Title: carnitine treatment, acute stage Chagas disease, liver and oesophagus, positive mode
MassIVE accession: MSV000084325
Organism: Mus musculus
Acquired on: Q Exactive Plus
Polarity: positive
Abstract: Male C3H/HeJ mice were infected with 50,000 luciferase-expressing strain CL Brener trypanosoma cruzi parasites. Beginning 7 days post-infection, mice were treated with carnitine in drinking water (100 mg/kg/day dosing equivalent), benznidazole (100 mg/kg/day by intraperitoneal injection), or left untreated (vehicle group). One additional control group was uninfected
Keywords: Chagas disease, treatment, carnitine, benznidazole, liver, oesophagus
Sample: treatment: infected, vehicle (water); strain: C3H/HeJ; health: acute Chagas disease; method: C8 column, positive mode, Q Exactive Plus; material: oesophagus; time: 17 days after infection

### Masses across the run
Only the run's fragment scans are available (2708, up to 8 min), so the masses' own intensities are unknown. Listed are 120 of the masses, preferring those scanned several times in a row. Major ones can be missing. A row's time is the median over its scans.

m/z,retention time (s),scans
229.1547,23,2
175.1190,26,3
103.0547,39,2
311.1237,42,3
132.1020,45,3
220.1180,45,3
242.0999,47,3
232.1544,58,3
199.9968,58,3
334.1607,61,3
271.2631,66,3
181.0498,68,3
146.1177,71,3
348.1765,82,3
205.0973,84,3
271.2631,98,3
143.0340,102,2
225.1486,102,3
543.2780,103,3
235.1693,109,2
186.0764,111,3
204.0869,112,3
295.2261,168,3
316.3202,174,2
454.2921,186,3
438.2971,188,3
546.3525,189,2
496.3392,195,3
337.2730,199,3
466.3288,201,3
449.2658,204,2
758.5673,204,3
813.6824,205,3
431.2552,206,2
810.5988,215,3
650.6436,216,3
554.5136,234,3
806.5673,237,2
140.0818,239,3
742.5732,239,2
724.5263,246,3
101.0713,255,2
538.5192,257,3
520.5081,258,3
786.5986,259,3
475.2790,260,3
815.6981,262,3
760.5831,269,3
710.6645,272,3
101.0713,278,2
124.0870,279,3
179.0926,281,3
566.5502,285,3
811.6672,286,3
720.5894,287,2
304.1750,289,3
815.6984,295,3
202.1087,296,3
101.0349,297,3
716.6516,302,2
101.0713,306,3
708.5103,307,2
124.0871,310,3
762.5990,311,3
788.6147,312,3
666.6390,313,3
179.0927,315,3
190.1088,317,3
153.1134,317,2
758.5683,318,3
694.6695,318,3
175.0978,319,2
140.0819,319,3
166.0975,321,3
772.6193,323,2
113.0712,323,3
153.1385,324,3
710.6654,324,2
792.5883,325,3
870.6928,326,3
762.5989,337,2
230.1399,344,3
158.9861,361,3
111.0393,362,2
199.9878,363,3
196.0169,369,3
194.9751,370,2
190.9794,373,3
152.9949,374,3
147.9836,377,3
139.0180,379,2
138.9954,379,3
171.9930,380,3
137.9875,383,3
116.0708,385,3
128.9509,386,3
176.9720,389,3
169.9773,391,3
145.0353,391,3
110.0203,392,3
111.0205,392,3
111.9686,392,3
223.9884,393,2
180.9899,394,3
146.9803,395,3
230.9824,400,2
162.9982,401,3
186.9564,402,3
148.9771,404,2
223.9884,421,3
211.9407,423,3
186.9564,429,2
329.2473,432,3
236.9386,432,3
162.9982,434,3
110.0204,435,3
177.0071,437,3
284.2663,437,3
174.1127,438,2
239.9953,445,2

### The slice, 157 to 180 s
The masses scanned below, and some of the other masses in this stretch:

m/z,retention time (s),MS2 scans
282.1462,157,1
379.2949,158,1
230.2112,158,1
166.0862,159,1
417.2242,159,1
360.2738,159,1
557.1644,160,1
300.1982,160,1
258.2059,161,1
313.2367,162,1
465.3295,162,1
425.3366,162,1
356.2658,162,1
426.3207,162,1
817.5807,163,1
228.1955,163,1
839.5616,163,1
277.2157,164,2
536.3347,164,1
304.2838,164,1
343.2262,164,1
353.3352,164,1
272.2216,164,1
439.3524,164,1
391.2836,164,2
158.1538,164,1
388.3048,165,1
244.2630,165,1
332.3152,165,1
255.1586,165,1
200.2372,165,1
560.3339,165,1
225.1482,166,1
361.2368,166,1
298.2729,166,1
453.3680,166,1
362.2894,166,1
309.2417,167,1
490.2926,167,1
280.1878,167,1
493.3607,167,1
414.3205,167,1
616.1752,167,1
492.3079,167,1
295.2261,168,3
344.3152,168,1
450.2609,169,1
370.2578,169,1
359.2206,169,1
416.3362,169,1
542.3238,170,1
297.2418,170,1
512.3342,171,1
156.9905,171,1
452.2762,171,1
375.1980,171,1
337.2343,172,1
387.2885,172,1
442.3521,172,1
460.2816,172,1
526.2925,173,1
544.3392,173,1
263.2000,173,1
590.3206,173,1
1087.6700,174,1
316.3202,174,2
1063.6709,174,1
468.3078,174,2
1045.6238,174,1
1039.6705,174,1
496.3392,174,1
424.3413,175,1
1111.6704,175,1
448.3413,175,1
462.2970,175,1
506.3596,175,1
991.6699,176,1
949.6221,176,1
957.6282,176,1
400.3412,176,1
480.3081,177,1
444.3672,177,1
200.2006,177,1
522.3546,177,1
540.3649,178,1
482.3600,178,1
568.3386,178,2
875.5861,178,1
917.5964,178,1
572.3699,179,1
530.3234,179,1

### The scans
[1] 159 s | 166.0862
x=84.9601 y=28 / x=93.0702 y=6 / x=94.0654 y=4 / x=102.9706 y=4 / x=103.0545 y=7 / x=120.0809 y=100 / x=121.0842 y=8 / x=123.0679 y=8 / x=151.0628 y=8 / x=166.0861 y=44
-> C9H12NO2+; most likely C9H11NO2 as [M+H]+. No structure assigned.
Chance of each structure for C9H11NO2 [M+H]+: Phenylalanine, NC(Cc1ccccc1)C(=O)O 0.48; other 0.52

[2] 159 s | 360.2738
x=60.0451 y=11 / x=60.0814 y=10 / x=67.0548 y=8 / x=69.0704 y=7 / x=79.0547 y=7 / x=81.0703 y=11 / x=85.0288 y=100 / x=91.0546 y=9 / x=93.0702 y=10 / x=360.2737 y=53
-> Fragments are those of a acylcarnitine. Mass fits CAR 12:0;O, C19H37NO5, as [M+H]+.

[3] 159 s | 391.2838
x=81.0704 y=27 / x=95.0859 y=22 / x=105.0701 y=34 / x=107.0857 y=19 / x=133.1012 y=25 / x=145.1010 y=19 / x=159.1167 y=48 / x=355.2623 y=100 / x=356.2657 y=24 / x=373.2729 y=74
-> C24H39O4+; most likely C24H38O4 as [M+H]+. No structure assigned. Class: Steroids and steroid derivatives.
Chance of each structure for C24H38O4 [M+H]+: CC(CCC(=O)O)C1CCC2C3CC(=O)C4CC(O)CCC4(C)C3CCC12C 0.09; 3beta,7beta-Dihydroxychol-5-en-24-oic Acid, CC(CCC(=O)O)C1CCC2C3C(O)C=C4CC(O)CCC4(C)C3CCC12C 0.05; other 0.86

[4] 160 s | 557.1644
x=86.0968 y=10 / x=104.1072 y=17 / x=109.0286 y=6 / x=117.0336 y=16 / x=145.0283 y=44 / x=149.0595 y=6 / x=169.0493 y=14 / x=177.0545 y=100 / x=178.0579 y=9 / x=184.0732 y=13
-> Small ions: 109.0286 C6H5O2+, 104.1072 C5H14NO+, 86.0968 C5H12N+. Possible markers: 104.1072 (choline).

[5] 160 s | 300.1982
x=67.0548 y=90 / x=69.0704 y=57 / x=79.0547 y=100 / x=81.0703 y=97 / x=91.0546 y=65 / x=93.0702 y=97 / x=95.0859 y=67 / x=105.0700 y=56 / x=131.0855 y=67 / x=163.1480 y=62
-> The ion is C16H30NO2S+.

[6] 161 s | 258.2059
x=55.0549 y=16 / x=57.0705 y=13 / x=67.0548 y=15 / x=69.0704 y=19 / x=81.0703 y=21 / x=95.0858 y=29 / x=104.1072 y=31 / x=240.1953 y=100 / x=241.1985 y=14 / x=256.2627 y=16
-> C14H28NO3+; most likely C14H27NO3 as [M+H]+. No structure assigned.
Chance of each structure for C14H27NO3 [M+H]+: 14-amino-14-oxotetradecanoic acid, NC(=O)CCCCCCCCCCCCC(=O)O (in silico) 0.14; NCC(=O)CCCCCCCCCCCC(=O)O (in silico) 0.04; other 0.82

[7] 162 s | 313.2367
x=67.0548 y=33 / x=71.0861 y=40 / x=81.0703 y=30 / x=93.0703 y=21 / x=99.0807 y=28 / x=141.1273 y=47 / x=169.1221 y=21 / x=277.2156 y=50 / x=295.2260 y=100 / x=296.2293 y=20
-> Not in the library, but it fragments like FA 18:2;O offset by +15.9949 = +O. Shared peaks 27, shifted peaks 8. That gives C18H32O4 ([M+H]+). The scaffold is a hypothesis.

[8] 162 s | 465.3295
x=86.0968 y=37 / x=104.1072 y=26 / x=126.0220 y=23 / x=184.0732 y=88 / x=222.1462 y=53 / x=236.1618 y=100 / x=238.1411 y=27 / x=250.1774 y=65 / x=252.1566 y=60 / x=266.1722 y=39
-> Small ions: 104.1072 C5H14NO+, 86.0968 C5H12N+. Possible markers: 104.1072 (choline).

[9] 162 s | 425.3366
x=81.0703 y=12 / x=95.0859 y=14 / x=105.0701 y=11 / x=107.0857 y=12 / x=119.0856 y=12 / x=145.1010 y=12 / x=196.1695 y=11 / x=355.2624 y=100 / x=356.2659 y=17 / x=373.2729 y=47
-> The ion is C24H45N2O4+. A better scan would help confirm this.

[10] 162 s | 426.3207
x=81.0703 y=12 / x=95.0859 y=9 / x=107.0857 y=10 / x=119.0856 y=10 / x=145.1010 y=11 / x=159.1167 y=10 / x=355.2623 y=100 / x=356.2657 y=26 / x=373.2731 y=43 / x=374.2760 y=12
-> C24H40O5, seen as [M+NH4]+. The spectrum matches cholic acid, CC(CCC(=O)O)C1CCC2C3C(O)CC4CC(O)CCC4(C)C3CC(O)C12C (MSI level 2). (Lipids and lipid-like molecules > Steroids and steroid derivatives)

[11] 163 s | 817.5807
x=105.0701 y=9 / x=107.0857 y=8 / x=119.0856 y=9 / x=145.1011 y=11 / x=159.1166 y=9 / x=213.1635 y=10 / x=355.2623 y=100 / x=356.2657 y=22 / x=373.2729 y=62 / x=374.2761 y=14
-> Comes out with scan 10, and together they fit one molecule, C24H40O5, as [M+NH4]+ there and [2M+H]+ here. The ion is then C48H81O10+.

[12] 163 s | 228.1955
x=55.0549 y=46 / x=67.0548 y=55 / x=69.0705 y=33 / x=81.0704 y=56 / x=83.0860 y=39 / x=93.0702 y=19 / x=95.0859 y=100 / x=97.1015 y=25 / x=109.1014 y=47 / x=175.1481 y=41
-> The ion is C13H26NO2+.

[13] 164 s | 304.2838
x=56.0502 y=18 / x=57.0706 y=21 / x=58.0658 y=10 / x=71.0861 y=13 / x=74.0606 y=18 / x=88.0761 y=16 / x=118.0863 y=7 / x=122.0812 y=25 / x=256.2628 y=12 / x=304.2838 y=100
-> The ion is C17H38NO3+. Class: Organonitrogen compounds.

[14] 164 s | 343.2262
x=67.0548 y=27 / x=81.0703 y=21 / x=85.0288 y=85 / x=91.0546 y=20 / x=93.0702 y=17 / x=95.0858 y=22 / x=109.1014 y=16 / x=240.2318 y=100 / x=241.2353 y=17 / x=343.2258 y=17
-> The ion is C22H31O3+.

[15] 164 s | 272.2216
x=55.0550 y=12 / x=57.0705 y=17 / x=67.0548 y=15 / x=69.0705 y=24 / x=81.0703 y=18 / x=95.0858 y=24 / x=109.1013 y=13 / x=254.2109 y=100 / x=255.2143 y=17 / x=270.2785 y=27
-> The ion is C15H30NO3+.
Chance of each structure for C15H29NO3 [M+H]+: 15-amino-15-oxopentadecanoic acid, NC(=O)CCCCCCCCCCCCCC(=O)O (in silico) 0.11; N-Dodecanoyl-N-methylglycine, CCCCCCCCCCCC(=O)N(C)CC(=O)O 0.06; other 0.83

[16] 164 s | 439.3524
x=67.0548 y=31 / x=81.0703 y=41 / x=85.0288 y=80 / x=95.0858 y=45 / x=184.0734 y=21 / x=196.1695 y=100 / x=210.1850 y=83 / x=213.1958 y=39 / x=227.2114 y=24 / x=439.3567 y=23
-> The ion is C25H47N2O4+.

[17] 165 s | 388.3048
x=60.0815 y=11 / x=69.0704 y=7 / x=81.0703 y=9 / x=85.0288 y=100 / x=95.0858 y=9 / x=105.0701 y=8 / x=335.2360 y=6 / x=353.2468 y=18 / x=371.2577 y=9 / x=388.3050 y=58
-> acylcarnitine; CAR 14:0;O; C21H41NO5; [M+H]+. The places of the oxygens and of any double bond are not determined.

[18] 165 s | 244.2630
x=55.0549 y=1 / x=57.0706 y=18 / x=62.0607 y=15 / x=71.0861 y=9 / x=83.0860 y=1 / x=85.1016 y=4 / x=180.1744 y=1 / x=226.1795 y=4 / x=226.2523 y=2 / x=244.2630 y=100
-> C15H34NO+; most likely C15H33NO as [M+H]+. No structure assigned.
Chance of each structure for C15H33NO [M+H]+: 2-(tridecan-2-ylamino)ethanol, CCCCCCCCCCCC(C)NCCO 0.15; other 0.85

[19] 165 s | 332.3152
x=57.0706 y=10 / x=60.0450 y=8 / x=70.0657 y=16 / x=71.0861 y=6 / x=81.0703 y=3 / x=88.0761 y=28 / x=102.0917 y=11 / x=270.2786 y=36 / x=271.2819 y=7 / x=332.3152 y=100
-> Ion formula probably C19H42NO3+.

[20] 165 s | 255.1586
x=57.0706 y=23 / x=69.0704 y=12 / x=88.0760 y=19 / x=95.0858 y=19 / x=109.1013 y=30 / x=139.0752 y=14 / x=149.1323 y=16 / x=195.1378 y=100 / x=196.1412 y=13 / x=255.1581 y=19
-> The ion is C14H23O4+.

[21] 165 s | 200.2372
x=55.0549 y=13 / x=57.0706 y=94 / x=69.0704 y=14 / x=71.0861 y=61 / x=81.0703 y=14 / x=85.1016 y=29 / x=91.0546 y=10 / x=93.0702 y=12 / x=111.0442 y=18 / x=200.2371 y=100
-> The ion is C13H30N+.

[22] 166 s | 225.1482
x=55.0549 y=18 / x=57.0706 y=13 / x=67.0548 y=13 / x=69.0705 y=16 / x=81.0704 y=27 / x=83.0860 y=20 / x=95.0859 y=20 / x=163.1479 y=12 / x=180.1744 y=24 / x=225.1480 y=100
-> The ion is C13H21O3+.

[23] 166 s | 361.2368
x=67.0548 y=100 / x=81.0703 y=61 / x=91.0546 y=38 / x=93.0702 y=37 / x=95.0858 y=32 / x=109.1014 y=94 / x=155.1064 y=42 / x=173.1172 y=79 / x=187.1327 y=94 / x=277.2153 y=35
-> The ion is C22H33O4+.

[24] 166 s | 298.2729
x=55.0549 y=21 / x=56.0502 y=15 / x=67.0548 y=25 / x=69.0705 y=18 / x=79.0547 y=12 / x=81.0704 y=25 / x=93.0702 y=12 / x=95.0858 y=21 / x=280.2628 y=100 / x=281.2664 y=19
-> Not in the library, but it fragments like SPB 17:1;O2 offset by +12.0000 = +C. 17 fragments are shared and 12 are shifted. So [M+H]+ of C18H35NO2. The formula is firmer than the structure.

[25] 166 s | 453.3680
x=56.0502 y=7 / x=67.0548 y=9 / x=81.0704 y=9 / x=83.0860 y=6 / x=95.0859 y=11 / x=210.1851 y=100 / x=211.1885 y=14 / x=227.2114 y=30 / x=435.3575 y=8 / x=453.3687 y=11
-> Ion formula probably C26H49N2O4+.

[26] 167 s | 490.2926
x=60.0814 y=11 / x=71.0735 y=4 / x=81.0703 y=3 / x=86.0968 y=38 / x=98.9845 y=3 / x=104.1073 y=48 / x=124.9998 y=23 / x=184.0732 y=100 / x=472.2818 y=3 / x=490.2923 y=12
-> Level 3: LPC 16:3 | C24H44NO7P | [M+H]+.

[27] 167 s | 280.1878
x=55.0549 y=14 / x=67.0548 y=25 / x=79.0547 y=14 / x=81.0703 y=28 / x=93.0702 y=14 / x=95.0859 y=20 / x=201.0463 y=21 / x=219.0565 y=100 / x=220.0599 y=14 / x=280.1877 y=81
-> Small ions: 95.0859 C7H11+, 81.0703 C6H9+, 79.0547 C6H7+, 67.0548 C5H7+, 55.0549 C4H7+.

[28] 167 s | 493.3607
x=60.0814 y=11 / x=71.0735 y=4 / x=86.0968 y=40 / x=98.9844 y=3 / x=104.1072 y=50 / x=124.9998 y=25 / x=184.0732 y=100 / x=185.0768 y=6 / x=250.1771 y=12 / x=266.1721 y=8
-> Ranked ion formulas (unconfirmed): C26H50N2NaO5+ 0.09. Small ions: 104.1072 C5H14NO+, 86.0968 C5H12N+, 60.0814 C3H10N+. Possible markers: 104.1072 (choline).

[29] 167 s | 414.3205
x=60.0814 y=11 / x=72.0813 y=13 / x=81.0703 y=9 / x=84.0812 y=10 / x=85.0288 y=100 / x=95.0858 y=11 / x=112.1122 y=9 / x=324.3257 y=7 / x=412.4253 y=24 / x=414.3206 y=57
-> Level 3: CAR 16:1;O | C23H43NO5 | [M+H]+.

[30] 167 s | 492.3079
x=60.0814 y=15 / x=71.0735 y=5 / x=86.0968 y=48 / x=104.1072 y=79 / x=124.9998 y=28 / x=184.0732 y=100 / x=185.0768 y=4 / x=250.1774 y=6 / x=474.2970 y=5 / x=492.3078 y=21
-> Level 3: LPC 16:2 | C24H46NO7P | [M+H]+.

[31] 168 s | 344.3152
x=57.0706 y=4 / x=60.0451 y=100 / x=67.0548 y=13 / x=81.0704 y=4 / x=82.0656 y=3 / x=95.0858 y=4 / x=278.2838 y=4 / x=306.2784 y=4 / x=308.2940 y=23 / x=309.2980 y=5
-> C20H42NO3+; most likely C20H41NO3 as [M+H]+. No structure assigned.

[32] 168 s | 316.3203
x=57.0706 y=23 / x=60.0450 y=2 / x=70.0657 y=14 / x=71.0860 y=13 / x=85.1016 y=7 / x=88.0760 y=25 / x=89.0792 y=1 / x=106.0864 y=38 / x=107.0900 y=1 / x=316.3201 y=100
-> The ion is C19H42NO2+.

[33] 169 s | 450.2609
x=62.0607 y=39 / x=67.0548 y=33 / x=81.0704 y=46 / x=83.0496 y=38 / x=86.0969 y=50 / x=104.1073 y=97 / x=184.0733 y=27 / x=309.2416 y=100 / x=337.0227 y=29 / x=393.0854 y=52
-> The ion is C21H41NO7P+. Class: Glycerophospholipids.

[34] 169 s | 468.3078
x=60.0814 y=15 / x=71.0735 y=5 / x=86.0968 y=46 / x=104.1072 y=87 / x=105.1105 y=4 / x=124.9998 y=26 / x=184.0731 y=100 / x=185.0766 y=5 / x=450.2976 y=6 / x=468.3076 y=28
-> [M+H]+ of LPC 14:0, C22H46NO7P (rule-based lipid annotation).

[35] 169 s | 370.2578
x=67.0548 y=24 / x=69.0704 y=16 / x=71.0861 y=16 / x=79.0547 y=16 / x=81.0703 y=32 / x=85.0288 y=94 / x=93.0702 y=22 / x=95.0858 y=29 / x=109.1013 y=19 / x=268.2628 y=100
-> Level 3: CAR 13:2;O | C20H35NO5 | [M+H]+.

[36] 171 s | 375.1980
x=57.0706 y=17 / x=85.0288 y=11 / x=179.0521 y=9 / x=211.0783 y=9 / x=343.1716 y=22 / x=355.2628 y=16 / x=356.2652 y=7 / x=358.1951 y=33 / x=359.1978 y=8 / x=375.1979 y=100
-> Reads as iron adduct ion (FeC18H38NOCl+).

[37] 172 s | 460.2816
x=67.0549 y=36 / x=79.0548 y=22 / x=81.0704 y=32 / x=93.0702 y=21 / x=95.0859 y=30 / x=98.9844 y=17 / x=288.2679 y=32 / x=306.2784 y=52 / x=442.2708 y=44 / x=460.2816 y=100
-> Likely the lipid LPE O-18:4 (C23H42NO6P, [M+H]+).

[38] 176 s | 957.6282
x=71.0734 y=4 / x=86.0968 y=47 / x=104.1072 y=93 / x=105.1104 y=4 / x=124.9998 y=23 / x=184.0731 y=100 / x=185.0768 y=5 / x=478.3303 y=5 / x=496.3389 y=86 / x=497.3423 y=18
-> Small ions: 104.1072 C5H14NO+, 86.0968 C5H12N+. Possible markers: 104.1072 (choline).

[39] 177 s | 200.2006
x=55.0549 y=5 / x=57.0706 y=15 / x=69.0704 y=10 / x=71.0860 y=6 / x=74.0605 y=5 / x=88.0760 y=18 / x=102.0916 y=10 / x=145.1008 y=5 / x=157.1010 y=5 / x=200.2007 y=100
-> C12H26NO+; most likely C12H25NO as [M+H]+. No structure assigned.
Chance of each structure for C12H25NO [M+H]+: Dodecanamide, CCCCCCCCCCCC(N)=O 0.27; other 0.73

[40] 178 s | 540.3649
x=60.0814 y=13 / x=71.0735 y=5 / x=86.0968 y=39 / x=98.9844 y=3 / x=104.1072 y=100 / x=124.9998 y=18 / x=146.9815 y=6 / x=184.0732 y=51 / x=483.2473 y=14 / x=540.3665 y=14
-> C26H55NO8P+; most likely C26H54NO8P as [M+H]+. No structure assigned. Class: Glycerophospholipids.

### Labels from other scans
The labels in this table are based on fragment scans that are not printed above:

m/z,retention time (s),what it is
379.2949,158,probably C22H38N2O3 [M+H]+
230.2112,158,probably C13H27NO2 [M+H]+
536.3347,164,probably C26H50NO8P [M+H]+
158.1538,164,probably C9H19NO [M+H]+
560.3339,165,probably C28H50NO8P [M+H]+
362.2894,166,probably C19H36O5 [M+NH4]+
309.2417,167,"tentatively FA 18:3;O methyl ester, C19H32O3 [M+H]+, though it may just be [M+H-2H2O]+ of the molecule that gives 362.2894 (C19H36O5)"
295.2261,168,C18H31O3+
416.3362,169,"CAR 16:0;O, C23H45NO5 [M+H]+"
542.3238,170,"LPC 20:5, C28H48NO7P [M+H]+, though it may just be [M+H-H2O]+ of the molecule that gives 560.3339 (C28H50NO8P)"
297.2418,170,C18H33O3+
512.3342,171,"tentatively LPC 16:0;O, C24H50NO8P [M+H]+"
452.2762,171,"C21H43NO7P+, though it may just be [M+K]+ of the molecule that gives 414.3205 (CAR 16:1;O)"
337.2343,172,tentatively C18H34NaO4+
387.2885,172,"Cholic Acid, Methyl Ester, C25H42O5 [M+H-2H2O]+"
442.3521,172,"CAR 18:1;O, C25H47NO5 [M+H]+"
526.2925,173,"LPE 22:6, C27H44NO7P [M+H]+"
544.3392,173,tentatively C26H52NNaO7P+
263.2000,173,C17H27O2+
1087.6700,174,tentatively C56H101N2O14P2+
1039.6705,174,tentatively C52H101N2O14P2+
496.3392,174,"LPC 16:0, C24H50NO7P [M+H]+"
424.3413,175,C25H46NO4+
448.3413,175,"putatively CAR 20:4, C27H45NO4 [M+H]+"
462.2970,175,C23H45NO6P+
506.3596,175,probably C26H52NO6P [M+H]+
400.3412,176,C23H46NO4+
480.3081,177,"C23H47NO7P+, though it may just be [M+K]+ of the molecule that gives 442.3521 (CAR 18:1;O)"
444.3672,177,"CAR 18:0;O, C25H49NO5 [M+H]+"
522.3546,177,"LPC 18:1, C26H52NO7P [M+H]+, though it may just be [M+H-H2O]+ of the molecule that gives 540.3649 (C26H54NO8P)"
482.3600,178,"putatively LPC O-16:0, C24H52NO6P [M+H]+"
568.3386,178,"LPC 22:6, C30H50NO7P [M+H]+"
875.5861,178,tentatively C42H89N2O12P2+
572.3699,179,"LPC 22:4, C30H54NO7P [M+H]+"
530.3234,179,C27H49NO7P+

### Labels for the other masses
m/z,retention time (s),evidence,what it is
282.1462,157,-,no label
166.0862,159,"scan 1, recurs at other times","probably C9H11NO2 [M+H]+ (perhaps background, or a peak's tail)"
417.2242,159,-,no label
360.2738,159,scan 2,"CAR 12:0;O, C19H37NO5 [M+H]+"
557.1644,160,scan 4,no label
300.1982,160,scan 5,C16H30NO2S+
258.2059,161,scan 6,probably C14H27NO3 [M+H]+
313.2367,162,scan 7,probably C18H32O4 [M+H]+
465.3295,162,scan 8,no label
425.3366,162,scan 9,probably C24H45N2O4+
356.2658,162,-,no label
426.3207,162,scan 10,"putatively cholic acid, C24H40O5 [M+NH4]+"
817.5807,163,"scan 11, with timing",probably [2M+H]+ of the molecule that gives 426.3207 (putatively cholic acid)
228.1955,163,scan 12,C13H26NO2+
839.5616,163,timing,probably [2M+Na]+ of the molecule that gives 426.3207 (putatively cholic acid)
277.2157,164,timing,probably [M+H-2H2O]+ of the molecule that gives 313.2367 (C18H32O4)
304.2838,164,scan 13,C17H38NO3+
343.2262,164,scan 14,C22H31O3+
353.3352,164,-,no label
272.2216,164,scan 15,C15H30NO3+
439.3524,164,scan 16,C25H47N2O4+
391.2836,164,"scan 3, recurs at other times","probably C24H38O4 [M+H]+ (perhaps background, or a peak's tail)"
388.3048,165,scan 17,"CAR 14:0;O, C21H41NO5 [M+H]+"
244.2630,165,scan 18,probably C15H33NO [M+H]+
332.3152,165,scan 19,tentatively C19H42NO3+
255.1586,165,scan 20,C14H23O4+
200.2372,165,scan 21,C13H30N+
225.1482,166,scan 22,C13H21O3+
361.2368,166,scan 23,C22H33O4+
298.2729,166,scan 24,probably C18H35NO2 [M+H]+
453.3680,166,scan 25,tentatively C26H49N2O4+
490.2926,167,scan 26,"LPC 16:3, C24H44NO7P [M+H]+"
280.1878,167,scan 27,no label
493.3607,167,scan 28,no label
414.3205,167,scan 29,"CAR 16:1;O, C23H43NO5 [M+H]+"
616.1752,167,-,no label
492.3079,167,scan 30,"LPC 16:2, C24H46NO7P [M+H]+"
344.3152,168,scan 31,probably C20H41NO3 [M+H]+
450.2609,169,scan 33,C21H41NO7P+
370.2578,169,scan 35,"CAR 13:2;O, C20H35NO5 [M+H]+"
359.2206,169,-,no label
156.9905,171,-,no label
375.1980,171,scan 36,probably an iron adduct ion
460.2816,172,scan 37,"likely LPE O-18:4, C23H42NO6P [M+H]+"
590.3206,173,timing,probably [M+Na]+ of the molecule that gives 568.3386 (LPC 22:6)
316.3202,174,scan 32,C19H42NO2+
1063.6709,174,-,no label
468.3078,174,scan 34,"LPC 14:0, C22H46NO7P [M+H]+"
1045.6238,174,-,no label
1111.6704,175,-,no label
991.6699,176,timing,probably [2M+H]+ of the molecule that gives 496.3392 (LPC 16:0)
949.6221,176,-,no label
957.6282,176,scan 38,no label
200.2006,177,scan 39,probably C12H25NO [M+H]+
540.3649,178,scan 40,probably C26H54NO8P [M+H]+
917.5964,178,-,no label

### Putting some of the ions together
- At 162 s, 2 masses probably come from one molecule, C18H32O4: 313.2367 [M+H]+ and 277.2157 [M+H-2H2O]+.
- At 162 s, 3 masses probably come from one molecule, putatively cholic acid (C24H40O5): 426.3207 [M+NH4]+, 817.5807 [2M+H]+ and 839.5616 [2M+Na]+.
- At 174 s, 2 masses probably come from one molecule, LPC 16:0 (C24H50NO7P): 496.3392 [M+H]+ and 991.6699 [2M+H]+.
- At 178 s, 2 masses probably come from one molecule, LPC 22:6 (C30H50NO7P): 568.3386 [M+H]+ and 590.3206 [M+Na]+.